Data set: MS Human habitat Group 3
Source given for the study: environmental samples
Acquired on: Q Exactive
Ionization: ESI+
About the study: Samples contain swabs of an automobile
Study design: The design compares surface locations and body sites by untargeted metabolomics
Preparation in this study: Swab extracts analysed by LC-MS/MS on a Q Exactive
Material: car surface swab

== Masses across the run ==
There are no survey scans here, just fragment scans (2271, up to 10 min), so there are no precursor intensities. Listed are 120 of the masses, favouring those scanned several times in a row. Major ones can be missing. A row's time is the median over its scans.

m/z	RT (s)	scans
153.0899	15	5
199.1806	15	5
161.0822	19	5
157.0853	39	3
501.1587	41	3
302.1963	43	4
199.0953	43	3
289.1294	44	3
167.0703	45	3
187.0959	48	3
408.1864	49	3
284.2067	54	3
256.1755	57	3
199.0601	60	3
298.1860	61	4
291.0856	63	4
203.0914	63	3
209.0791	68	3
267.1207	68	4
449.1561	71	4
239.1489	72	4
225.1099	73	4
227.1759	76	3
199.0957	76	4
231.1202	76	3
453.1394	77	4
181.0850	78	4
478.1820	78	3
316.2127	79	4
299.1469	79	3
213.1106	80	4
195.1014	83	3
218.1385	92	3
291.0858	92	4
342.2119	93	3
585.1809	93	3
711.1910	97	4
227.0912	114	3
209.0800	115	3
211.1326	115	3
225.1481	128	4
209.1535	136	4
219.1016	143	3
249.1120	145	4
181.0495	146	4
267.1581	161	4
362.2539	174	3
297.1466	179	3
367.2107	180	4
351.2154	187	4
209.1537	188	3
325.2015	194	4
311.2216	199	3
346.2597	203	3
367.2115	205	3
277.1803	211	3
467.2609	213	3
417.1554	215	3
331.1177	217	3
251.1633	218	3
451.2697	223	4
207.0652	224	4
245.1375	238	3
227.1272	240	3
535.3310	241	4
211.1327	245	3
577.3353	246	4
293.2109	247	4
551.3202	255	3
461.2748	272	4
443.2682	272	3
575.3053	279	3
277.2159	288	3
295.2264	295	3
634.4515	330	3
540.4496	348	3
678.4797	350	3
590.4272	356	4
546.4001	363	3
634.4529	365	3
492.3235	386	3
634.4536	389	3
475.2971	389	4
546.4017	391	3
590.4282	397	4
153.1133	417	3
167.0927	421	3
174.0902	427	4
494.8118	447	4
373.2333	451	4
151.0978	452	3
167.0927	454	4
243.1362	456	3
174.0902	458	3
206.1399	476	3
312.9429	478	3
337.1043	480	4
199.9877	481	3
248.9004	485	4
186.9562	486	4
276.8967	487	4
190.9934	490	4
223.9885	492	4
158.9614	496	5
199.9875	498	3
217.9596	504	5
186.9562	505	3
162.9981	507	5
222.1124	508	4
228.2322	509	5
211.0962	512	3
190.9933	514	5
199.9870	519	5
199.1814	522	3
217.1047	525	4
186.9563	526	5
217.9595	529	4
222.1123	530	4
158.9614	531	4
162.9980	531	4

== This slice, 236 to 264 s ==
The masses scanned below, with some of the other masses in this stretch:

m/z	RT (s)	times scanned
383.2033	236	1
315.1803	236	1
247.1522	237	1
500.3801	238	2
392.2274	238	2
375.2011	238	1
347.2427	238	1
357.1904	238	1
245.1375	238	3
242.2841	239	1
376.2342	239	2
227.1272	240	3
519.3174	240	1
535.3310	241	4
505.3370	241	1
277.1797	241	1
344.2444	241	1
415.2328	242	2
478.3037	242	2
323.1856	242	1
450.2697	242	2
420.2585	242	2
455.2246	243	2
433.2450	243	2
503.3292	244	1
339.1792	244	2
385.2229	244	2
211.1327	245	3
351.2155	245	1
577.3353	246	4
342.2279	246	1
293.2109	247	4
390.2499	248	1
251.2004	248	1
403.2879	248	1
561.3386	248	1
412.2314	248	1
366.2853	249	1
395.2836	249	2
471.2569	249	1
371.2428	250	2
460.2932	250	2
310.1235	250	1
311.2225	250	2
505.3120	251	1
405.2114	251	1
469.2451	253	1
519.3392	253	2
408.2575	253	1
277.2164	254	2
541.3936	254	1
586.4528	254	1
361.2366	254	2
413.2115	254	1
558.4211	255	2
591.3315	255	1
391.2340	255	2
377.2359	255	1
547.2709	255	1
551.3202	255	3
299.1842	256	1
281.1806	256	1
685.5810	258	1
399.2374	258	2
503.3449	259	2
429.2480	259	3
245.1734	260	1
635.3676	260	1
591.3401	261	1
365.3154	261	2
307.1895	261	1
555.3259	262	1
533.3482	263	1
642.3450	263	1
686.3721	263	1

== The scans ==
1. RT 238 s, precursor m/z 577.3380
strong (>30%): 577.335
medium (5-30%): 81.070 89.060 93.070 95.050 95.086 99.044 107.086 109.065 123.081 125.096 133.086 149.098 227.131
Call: Low-mass fragments fit 109.065 C7H9O+, 107.086 C8H11+, 99.044 C5H7O2+, 95.086 C7H11+, 95.050 C6H7O+, 93.070 C7H9+, 89.060 C4H9O2+, 81.070 C6H9+. No confident formula. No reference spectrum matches.

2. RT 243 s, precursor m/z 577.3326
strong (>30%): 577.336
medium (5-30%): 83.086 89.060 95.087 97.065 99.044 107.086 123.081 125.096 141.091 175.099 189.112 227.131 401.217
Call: Low-mass fragments fit 141.091 C8H13O2+, 107.086 C8H11+, 99.044 C5H7O2+, 97.065 C6H9O+, 89.060 C4H9O2+, 83.086 C6H11+. No confident formula. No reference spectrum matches.

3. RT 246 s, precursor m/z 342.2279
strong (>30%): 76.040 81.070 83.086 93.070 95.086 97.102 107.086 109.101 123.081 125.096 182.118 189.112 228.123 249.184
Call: Tentatively the lipid FA 16:2;O2 amide of glycine (C18H31NO5, [M+H]+). (p = 0.54).
Annotated peaks:
  249.184 C16H25O2+ (C2H7NO3 lost)
  228.123 C11H18NO4+ (C7H14O lost)
  189.112 C9H17O4+ (C9H15NO lost)
  182.118 C10H16NO2+ (C8H16O3 lost)
  109.101 C8H13+
  107.086 C8H11+
  97.102 C7H13+
  95.086 C7H11+
  93.070 C7H9+
  83.086 C6H11+
  81.070 C6H9+
  76.040 C2H6NO2+

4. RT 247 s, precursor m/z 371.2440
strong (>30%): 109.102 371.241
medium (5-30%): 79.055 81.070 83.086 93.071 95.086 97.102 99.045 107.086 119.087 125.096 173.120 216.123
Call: Low-mass fragments fit 109.102 C8H13+, 107.086 C8H11+, 99.045 C5H7O2+, 97.102 C7H13+, 95.086 C7H11+, 83.086 C6H11+, 81.070 C6H9+, 79.055 C6H7+. No confident formula. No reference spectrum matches.

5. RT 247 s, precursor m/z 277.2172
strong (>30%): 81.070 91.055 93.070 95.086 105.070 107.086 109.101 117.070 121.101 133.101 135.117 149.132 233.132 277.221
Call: Low-mass fragments fit 149.132 C11H17+, 135.117 C10H15+, 121.101 C9H13+, 117.070 C9H9+, 109.101 C8H13+, 107.086 C8H11+, 105.070 C8H9+, 95.086 C7H11+, 93.070 C7H9+, 91.055 C7H7+, 81.070 C6H9+. No confident formula. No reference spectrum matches.

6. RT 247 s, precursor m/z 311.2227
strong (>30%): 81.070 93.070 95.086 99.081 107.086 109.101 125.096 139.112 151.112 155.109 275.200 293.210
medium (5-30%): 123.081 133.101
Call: The ion is C18H31O4+. (p = 1.00).
Annotated peaks:
  275.200 C18H27O2+ (2 H2O lost)
  151.112 C10H15O+ (C8H16O3 lost)
  139.112 C9H15O+ (C9H16O3 lost)
  109.101 C8H13+
  107.086 C8H11+
  99.081 C6H11O+
  95.086 C7H11+
  93.070 C7H9+
  81.070 C6H9+

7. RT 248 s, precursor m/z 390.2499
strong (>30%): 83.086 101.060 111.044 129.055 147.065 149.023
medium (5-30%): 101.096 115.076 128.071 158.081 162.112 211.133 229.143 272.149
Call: Low-mass fragments fit 158.081 C7H12NO3+, 129.055 C6H9O3+, 128.071 C6H10NO2+, 115.076 C6H11O2+, 111.044 C6H7O2+, 101.096 C6H13O+, 101.060 C5H9O2+, 83.086 C6H11+. No confident formula. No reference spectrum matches.

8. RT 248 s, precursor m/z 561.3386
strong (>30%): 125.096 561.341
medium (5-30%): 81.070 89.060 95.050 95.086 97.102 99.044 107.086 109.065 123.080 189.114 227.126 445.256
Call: C30H50NaO8+; most likely C30H50O8 as [M+Na]+. No structure assigned. (p = 0.77).
Annotated peaks:
  561.341 C30H50NaO8+ (precursor)
  445.256 C24H38NaO6+ (C6H12O2 lost)
  227.126 C10H20NaO4+
  109.065 C7H9O+
  107.086 C8H11+
  99.044 C5H7O2+
  97.102 C7H13+
  95.086 C7H11+
  95.050 C6H7O+
  81.070 C6H9+

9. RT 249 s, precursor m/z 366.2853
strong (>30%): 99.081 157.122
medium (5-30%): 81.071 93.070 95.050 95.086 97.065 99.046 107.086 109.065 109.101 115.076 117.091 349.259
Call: C18H40NO6+; most likely C18H36O6 as [M+NH4]+. No structure assigned. (p = 0.89).
Chance of each structure for C18H36O6 [M+NH4]+:
  CC1COC(C)COC(C)COC(C)COC(C)COC(C)CO1: 7%
  1,5,9,13,17,21-hexaoxacyclotetracosane, C1COCCCOCCCOCCCOCCCOCCCOC1: 4%
  C=CCOCC(C)OCC(C)OCC(C)OCC(C)OCC(C)O: 4%
  not listed: 85%
Annotated peaks:
  349.259 C18H37O6+ (NH3 lost)
  157.122 C9H17O2+
  117.091 C6H13O2+
  115.076 C6H11O2+
  109.101 C8H13+
  109.065 C7H9O+
  107.086 C8H11+
  99.081 C6H11O+
  97.065 C6H9O+
  95.086 C7H11+
  95.050 C6H7O+
  93.070 C7H9+
  81.071 C6H9+

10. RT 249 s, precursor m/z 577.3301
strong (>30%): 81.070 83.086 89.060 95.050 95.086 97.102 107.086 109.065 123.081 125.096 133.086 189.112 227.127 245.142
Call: Low-mass fragments fit 109.065 C7H9O+, 107.086 C8H11+, 97.102 C7H13+, 95.086 C7H11+, 95.050 C6H7O+, 89.060 C4H9O2+, 83.086 C6H11+, 81.070 C6H9+. No confident formula. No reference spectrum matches.

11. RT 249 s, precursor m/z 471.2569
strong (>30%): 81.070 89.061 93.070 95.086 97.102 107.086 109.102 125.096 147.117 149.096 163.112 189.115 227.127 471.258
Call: Ion formula probably C24H39O9+. (p = 0.88).
Annotated peaks:
  471.258 C24H39O9+ (precursor)
  227.127 C12H19O4+
  163.112 C11H15O+
  149.096 C10H13O+
  147.117 C11H15+
  109.102 C8H13+
  107.086 C8H11+
  97.102 C7H13+
  95.086 C7H11+
  93.070 C7H9+
  81.070 C6H9+

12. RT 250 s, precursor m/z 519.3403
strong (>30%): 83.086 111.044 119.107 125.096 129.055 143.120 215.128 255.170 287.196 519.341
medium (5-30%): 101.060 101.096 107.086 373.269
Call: Low-mass fragments fit 129.055 C6H9O3+, 119.107 C6H15O2+, 111.044 C6H7O2+, 107.086 C8H11+, 101.096 C6H13O+, 101.060 C5H9O2+, 83.086 C6H11+. No confident formula. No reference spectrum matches.

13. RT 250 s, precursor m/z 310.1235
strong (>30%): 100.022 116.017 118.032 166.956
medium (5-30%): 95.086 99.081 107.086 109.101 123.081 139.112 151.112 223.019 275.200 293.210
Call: Low-mass fragments fit 151.112 C10H15O+, 139.112 C9H15O+, 109.101 C8H13+, 107.086 C8H11+, 99.081 C6H11O+, 95.086 C7H11+. No confident formula. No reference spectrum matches.

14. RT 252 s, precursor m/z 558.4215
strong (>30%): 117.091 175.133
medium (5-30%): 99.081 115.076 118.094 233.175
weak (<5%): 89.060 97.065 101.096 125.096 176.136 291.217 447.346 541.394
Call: Tentatively PPG (9), CC(O)COC(C)COC(C)COC(C)COC(C)COC(C)COC(C)COC(C)COC(C)CO (C27H56O10, [M+NH4]+). (p = 0.65). Likely class: Organooxygen compounds.
Chance of each structure for C27H56O10 [M+NH4]+:
  PPG (9), CC(O)COC(C)COC(C)COC(C)COC(C)COC(C)COC(C)COC(C)COC(C)CO: 65%
  not listed: 35%
Annotated peaks:
  233.175 C12H25O4+
  175.133 C9H19O3+
  117.091 C6H13O2+
  115.076 C6H11O2+
  99.081 C6H11O+
  89.060 C4H9O2+

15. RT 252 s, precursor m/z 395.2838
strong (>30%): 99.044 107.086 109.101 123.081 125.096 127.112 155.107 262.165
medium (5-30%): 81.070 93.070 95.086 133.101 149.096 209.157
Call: Low-mass fragments fit 155.107 C9H15O2+, 149.096 C10H13O+, 127.112 C8H15O+, 109.101 C8H13+, 107.086 C8H11+, 99.044 C5H7O2+, 95.086 C7H11+, 93.070 C7H9+, 81.070 C6H9+. No confident formula. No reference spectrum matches.

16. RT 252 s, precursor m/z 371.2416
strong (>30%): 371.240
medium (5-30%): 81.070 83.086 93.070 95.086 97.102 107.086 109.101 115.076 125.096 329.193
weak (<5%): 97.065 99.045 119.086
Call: Ion formula probably C18H36NaO6+. This scan alone may not settle the call. (p = 0.78).
Annotated peaks:
  371.240 C18H36NaO6+ (precursor)
  329.193 C15H30NaO6+ (C3H6 lost)
  119.086 C9H11+
  115.076 C6H11O2+
  109.101 C8H13+
  107.086 C8H11+
  99.045 C5H7O2+
  97.102 C7H13+
  97.065 C6H9O+
  95.086 C7H11+
  93.070 C7H9+
  83.086 C6H11+
  81.070 C6H9+

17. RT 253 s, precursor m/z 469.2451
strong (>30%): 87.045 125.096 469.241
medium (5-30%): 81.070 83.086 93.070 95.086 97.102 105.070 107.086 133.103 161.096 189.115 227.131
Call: Low-mass fragments fit 161.096 C11H13O+, 107.086 C8H11+, 105.070 C8H9+, 97.102 C7H13+, 95.086 C7H11+, 93.070 C7H9+, 87.045 C4H7O2+, 83.086 C6H11+, 81.070 C6H9+. No confident formula. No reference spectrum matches.

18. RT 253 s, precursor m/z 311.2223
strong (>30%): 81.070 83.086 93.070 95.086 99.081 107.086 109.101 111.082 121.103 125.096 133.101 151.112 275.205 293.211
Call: The ion is C18H31O4+. (p = 1.00).
Annotated peaks:
  151.112 C10H15O+ (C8H16O3 lost)
  109.101 C8H13+
  107.086 C8H11+
  99.081 C6H11O+
  95.086 C7H11+
  93.070 C7H9+
  83.086 C6H11+
  81.070 C6H9+

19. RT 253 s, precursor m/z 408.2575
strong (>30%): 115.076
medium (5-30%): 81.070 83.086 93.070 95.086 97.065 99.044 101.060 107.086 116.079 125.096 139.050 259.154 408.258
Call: Low-mass fragments fit 139.050 C6H7N2O2+, 115.076 C6H11O2+, 107.086 C8H11+, 101.060 C5H9O2+, 99.044 C5H7O2+, 97.065 C6H9O+, 95.086 C7H11+, 93.070 C7H9+, 83.086 C6H11+, 81.070 C6H9+. Candidate ion formulas, none certain: C23H38NO3S+, score 0.15. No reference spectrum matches.

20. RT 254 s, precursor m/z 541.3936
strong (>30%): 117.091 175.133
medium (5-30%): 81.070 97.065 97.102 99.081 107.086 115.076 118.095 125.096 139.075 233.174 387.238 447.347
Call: Appears at about the same time as scan 14, and together they fit one molecule, C27H56O10, as [M+NH4]+ there and [M+H]+ here. [M+H]+ of C27H56O10; a weak lead is PPG (9), CC(O)COC(C)COC(C)COC(C)COC(C)COC(C)COC(C)COC(C)COC(C)CO or something close to it. (p = 0.67).
Chance of each structure for C27H56O10 [M+H]+:
  PPG (9), CC(O)COC(C)COC(C)COC(C)COC(C)COC(C)COC(C)COC(C)COC(C)CO: 33%
  not listed: 67%
Annotated peaks:
  233.174 C12H25O4+
  175.133 C9H19O3+
  139.075 C8H11O2+
  117.091 C6H13O2+
  115.076 C6H11O2+
  107.086 C8H11+
  99.081 C6H11O+
  97.102 C7H13+
  97.065 C6H9O+
  81.070 C6H9+

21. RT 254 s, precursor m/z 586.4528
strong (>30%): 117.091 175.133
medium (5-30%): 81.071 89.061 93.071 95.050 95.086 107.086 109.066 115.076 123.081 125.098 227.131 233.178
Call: The ion is C29H64NO10+. This scan alone may not settle the call. (p = 0.95).
Annotated peaks:
  233.178 C15H23NO+•
  227.131 C15H17NO+•
  175.133 C9H19O3+
  117.091 C6H13O2+
  115.076 C6H11O2+
  107.086 C8H11+
  95.086 C7H11+
  95.050 C6H7O+
  81.071 C6H9+

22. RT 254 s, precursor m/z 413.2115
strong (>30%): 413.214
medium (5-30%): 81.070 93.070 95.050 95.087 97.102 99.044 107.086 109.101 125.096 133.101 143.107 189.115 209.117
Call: Low-mass fragments fit 143.107 C8H15O2+, 109.101 C8H13+, 107.086 C8H11+, 99.044 C5H7O2+, 97.102 C7H13+, 95.050 C6H7O+, 93.070 C7H9+, 81.070 C6H9+. No confident formula. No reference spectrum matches.

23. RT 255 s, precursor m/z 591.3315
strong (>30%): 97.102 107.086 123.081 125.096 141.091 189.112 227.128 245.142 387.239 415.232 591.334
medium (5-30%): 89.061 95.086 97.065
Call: Low-mass fragments fit 141.091 C8H13O2+, 107.086 C8H11+, 97.102 C7H13+, 97.065 C6H9O+, 95.086 C7H11+. No confident formula. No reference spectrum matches.

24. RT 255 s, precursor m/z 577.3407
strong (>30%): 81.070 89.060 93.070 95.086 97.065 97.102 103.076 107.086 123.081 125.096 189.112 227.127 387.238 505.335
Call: Low-mass fragments fit 107.086 C8H11+, 103.076 C5H11O2+, 97.102 C7H13+, 97.065 C6H9O+, 95.086 C7H11+, 93.070 C7H9+, 89.060 C4H9O2+, 81.070 C6H9+. No confident formula. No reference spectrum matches.

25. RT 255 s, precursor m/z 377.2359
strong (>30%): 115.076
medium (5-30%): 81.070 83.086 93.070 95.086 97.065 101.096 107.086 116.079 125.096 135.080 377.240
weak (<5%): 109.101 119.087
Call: Low-mass fragments fit 115.076 C6H11O2+, 107.086 C8H11+, 101.096 C6H13O+, 97.065 C6H9O+, 95.086 C7H11+, 93.070 C7H9+, 83.086 C6H11+, 81.070 C6H9+. Candidate ion formulas, none certain: C19H37O5S+, score 0.23. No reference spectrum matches.

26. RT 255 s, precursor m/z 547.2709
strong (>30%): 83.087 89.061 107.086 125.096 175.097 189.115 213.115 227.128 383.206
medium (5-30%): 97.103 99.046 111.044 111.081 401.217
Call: Low-mass fragments fit 111.081 C7H11O+, 111.044 C6H7O2+, 107.086 C8H11+. Candidate ion formulas, none certain: C21H43N2O14+, score 0.15. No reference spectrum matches.

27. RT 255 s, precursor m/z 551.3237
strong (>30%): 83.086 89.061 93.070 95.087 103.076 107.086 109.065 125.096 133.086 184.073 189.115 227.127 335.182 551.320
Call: Low-mass fragments fit 109.065 C7H9O+, 107.086 C8H11+, 103.076 C5H11O2+, 93.070 C7H9+, 83.086 C6H11+. No confident formula. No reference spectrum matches.

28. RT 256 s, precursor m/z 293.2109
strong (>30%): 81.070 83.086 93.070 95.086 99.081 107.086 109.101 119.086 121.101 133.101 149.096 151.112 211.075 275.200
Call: Neutral losses: H2O to 275.200. Low-mass fragments fit 151.112 C10H15O+, 149.096 C10H13O+, 121.101 C9H13+, 119.086 C9H11+, 109.101 C8H13+, 107.086 C8H11+, 99.081 C6H11O+, 95.086 C7H11+, 93.070 C7H9+, 83.086 C6H11+, 81.070 C6H9+. No confident formula. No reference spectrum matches.

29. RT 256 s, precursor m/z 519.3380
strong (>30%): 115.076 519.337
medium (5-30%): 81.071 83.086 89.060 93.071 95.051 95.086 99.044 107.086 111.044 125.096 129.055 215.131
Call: Low-mass fragments fit 129.055 C6H9O3+, 115.076 C6H11O2+, 111.044 C6H7O2+, 107.086 C8H11+, 99.044 C5H7O2+, 95.086 C7H11+, 89.060 C4H9O2+, 83.086 C6H11+, 81.071 C6H9+. No confident formula. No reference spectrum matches.

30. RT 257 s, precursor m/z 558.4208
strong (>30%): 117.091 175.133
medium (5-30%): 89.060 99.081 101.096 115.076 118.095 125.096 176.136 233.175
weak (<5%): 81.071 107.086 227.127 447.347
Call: Tentatively PPG (9), CC(O)COC(C)COC(C)COC(C)COC(C)COC(C)COC(C)COC(C)COC(C)CO (C27H56O10, [M+NH4]+). (p = 0.64).
Chance of each structure for C27H56O10 [M+NH4]+:
  PPG (9), CC(O)COC(C)COC(C)COC(C)COC(C)COC(C)COC(C)COC(C)COC(C)CO: 64%
  not listed: 36%
Annotated peaks:
  233.175 C12H25O4+
  227.127 C12H19O4+
  175.133 C9H19O3+
  117.091 C6H13O2+
  115.076 C6H11O2+
  107.086 C8H11+
  101.096 C6H13O+
  99.081 C6H11O+
  89.060 C4H9O2+
  81.071 C6H9+

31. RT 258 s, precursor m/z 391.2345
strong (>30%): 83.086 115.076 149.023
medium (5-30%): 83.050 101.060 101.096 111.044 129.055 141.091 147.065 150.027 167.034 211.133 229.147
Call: Low-mass fragments fit 141.091 C8H13O2+, 129.055 C6H9O3+, 115.076 C6H11O2+, 111.044 C6H7O2+, 101.096 C6H13O+, 101.060 C5H9O2+, 83.086 C6H11+, 83.050 C5H7O+. No confident formula. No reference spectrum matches.

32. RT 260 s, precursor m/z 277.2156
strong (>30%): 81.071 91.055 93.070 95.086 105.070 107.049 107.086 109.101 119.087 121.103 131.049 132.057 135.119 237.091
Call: Low-mass fragments fit 109.101 C8H13+, 107.086 C8H11+, 107.049 C7H7O+, 105.070 C8H9+, 95.086 C7H11+, 93.070 C7H9+, 91.055 C7H7+, 81.071 C6H9+. Candidate ion formulas, none certain: C18H29O2+, score 0.44. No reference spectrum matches.

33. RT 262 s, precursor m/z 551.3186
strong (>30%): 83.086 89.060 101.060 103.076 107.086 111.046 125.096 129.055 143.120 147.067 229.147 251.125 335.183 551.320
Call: Low-mass fragments fit 147.067 C7H7N4+, 129.055 C6H9O3+, 107.086 C8H11+, 103.076 C5H11O2+, 101.060 C5H9O2+, 89.060 C4H9O2+, 83.086 C6H11+. No confident formula. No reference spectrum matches.

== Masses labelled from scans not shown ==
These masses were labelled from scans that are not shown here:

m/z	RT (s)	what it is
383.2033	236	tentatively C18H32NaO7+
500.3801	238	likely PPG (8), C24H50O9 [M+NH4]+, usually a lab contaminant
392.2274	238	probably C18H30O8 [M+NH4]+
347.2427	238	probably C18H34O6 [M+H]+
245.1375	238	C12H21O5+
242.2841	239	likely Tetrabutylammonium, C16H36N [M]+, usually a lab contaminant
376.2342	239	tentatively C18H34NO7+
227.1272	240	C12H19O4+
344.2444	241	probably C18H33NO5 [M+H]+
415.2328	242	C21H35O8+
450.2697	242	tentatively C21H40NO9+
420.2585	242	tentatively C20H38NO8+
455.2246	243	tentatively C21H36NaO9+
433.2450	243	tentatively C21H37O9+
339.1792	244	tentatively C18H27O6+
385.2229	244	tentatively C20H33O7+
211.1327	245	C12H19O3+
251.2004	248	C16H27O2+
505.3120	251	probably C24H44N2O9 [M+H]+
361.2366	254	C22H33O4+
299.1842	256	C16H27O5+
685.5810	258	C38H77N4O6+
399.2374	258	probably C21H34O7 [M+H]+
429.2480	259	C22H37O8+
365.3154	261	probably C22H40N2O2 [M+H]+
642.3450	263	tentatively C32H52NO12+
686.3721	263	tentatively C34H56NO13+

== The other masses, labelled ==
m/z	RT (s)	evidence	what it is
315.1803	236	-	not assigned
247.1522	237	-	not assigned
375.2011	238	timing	probably [M+H]+ of the molecule that gives 392.2274 (C18H30O8)
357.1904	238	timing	probably [M+H-H2O]+ of the molecule that gives 392.2274 (C18H30O8)
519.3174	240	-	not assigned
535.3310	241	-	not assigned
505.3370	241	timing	probably [M+Na]+ of the molecule that gives 500.3801 (likely PPG (8)), usually a lab contaminant
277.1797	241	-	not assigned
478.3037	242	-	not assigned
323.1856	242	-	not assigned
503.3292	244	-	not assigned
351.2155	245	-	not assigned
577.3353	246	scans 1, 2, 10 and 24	not assigned
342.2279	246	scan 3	tentatively FA 16:2;O2 amide of glycine, C18H31NO5 [M+H]+
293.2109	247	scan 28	not assigned
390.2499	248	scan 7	not assigned
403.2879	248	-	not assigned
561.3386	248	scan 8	probably C30H50O8 [M+Na]+
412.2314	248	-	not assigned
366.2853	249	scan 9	probably C18H36O6 [M+NH4]+
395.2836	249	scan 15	not assigned
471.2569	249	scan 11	tentatively C24H39O9+
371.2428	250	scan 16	tentatively C18H36NaO6+
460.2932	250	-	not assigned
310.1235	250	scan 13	not assigned
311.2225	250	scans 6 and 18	C18H31O4+
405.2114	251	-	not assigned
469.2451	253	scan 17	not assigned
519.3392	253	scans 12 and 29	not assigned
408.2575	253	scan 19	not assigned
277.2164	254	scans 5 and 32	not assigned
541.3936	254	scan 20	tentatively PPG (9) or an isomer, C27H56O10 [M+H]+, usually a lab contaminant
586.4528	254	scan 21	probably C29H64NO10+
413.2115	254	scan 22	not assigned
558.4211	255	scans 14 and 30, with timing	probably [M+NH4]+ of the molecule that gives 541.3936 (tentatively PPG (9) or an isomer), usually a lab contaminant
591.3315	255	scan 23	not assigned
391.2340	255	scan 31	not assigned
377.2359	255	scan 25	not assigned
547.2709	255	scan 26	not assigned
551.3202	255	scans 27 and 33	not assigned
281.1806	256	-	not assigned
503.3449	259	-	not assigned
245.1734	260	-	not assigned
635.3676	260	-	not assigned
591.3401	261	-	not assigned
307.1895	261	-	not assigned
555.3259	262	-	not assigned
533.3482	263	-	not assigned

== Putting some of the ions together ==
- At 238 s, 2 masses probably come from one molecule, likely PPG (8) (C24H50O9), usually a lab contaminant: 500.3801 [M+NH4]+ and 505.3370 [M+Na]+.
- At 238 s, 3 masses probably come from one molecule, C18H30O8: 392.2274 [M+NH4]+, 375.2011 [M+H]+ and 357.1904 [M+H-H2O]+.
- At 254 s, 2 masses probably come from one molecule, tentatively PPG (9) or an isomer (C27H56O10), usually a lab contaminant: 541.3936 [M+H]+ and 558.4211 [M+NH4]+.